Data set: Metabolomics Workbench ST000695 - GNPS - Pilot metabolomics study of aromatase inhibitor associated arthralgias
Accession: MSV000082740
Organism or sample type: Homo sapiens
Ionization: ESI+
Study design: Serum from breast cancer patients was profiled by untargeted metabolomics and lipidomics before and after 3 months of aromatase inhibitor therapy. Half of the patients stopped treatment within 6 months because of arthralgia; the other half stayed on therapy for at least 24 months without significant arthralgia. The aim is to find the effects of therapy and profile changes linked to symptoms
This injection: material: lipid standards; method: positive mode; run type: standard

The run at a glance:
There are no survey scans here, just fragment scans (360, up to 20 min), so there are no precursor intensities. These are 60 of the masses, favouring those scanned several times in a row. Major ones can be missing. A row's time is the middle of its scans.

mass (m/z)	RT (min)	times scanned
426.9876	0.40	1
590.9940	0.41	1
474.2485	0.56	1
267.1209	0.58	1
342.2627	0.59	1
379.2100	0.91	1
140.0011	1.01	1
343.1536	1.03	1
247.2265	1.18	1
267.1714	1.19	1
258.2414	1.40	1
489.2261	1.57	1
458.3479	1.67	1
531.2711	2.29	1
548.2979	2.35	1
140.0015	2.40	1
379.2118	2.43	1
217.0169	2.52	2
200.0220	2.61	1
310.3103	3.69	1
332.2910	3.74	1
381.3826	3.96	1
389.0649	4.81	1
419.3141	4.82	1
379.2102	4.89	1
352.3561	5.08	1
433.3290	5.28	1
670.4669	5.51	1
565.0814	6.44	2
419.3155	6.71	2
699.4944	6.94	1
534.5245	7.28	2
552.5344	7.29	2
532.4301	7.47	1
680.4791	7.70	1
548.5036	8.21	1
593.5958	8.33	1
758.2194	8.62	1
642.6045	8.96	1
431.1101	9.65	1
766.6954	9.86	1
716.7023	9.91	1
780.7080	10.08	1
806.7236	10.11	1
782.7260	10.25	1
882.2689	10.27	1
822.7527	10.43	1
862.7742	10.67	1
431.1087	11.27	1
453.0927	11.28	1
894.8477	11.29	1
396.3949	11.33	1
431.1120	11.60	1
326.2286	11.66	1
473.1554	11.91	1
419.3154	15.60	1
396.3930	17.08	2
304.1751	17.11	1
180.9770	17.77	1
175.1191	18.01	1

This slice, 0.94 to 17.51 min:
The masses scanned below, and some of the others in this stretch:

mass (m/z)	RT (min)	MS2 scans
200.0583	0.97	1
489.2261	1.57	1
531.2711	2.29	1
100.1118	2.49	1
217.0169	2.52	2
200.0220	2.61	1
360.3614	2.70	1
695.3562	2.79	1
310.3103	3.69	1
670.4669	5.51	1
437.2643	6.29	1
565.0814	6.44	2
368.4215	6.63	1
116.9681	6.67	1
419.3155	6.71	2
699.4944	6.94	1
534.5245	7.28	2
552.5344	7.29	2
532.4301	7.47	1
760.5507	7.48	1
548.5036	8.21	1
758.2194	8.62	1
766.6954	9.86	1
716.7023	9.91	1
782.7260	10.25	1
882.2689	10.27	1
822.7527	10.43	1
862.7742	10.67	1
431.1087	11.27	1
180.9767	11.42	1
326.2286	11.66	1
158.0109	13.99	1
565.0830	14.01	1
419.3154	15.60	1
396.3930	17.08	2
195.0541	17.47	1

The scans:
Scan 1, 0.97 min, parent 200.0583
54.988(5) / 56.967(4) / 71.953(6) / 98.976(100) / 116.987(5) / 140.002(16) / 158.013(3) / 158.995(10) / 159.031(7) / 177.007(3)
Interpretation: Likely calcium adduct ion: CaC7H14NO3+. (p = 0.58)

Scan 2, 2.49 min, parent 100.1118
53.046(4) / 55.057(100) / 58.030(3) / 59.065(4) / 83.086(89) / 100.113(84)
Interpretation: Ion formula C6H14N+; adduct and structure open.

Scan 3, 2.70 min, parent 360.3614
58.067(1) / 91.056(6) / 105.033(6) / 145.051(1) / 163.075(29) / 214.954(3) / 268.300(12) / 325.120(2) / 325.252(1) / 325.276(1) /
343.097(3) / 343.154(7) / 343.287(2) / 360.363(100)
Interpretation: Ion formula C25H46N+; adduct and structure open.

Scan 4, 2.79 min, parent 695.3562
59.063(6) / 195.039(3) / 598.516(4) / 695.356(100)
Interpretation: Best ion formula, uncertain: C35H57N2O8P2+. This ion alone may not settle the call.

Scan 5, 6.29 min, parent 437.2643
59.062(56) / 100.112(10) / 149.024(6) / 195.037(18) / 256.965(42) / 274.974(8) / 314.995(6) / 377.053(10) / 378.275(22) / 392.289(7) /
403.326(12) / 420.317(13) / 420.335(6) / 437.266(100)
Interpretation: Low-mass fragments fit 100.112 C6H14N+.

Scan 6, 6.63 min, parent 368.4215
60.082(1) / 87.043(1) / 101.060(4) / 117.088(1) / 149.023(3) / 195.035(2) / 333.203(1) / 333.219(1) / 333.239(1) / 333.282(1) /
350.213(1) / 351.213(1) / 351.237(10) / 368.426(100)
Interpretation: Best ion formula, uncertain: C25H54N+.

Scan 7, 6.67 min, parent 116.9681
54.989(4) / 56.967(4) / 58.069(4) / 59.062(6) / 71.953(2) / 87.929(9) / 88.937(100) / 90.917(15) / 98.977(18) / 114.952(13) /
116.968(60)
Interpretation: Likely inorganic or metal-containing ion. (p = 0.80)

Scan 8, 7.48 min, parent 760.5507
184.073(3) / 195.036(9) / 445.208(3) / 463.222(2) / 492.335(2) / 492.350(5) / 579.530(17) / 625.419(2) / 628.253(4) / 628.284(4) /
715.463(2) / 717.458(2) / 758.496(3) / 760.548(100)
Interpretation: Best ion formula, uncertain: C41H79NO9P+.

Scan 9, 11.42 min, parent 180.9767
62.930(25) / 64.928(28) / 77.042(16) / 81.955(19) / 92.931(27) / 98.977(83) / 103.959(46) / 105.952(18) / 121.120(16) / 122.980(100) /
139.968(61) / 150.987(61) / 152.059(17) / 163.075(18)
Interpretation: Likely inorganic or metal-containing ion. (p = 0.80)

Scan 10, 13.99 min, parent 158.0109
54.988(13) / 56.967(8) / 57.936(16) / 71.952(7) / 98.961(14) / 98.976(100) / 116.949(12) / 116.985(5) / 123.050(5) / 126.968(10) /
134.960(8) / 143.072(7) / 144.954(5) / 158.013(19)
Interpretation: Likely inorganic or metal-containing ion. (p = 0.80)

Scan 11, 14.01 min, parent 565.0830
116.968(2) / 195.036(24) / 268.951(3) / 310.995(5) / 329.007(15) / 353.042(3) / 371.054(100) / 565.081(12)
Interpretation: Candidate ion formulas, none certain: C27H22N2O8PS+ 0.13.

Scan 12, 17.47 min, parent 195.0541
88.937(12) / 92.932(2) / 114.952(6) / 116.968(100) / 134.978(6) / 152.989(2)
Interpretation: Likely inorganic or metal-containing ion. (p = 0.80)

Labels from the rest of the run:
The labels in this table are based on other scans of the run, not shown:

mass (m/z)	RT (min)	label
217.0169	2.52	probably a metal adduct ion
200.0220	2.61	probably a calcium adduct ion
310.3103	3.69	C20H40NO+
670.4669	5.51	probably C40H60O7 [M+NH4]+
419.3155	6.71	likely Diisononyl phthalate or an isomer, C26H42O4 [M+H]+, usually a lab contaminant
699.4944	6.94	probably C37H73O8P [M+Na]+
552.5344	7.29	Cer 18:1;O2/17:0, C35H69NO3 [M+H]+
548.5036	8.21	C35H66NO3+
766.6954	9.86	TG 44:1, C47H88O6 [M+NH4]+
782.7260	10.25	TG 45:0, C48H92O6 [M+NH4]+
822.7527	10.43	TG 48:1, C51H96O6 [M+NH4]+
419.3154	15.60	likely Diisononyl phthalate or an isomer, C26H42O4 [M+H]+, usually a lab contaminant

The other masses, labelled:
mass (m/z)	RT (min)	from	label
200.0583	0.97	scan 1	probably a calcium adduct ion
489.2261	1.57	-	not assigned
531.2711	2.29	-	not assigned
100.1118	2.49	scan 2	probably C6H14N+
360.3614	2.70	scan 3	probably C25H46N+
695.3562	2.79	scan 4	tentatively C35H57N2O8P2+
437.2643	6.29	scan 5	not assigned
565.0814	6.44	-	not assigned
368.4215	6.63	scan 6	tentatively C25H54N+
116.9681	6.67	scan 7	probably an inorganic or metal-containing ion
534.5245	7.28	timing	probably [M+H-H2O]+ of the molecule that gives 552.5344 (Cer 18:1;O2/17:0)
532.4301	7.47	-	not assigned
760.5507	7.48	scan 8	tentatively C41H79NO9P+
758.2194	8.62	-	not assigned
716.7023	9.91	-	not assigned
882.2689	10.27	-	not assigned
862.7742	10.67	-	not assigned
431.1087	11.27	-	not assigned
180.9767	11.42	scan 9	probably an inorganic or metal-containing ion
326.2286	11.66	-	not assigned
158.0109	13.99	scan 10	probably an inorganic or metal-containing ion
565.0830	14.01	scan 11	not assigned
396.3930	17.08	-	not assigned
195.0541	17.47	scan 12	probably an inorganic or metal-containing ion

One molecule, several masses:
- At 7.29 min, 2 masses probably come from one molecule, Cer 18:1;O2/17:0 (C35H69NO3): 552.5344 [M+H]+ and 534.5245 [M+H-H2O]+.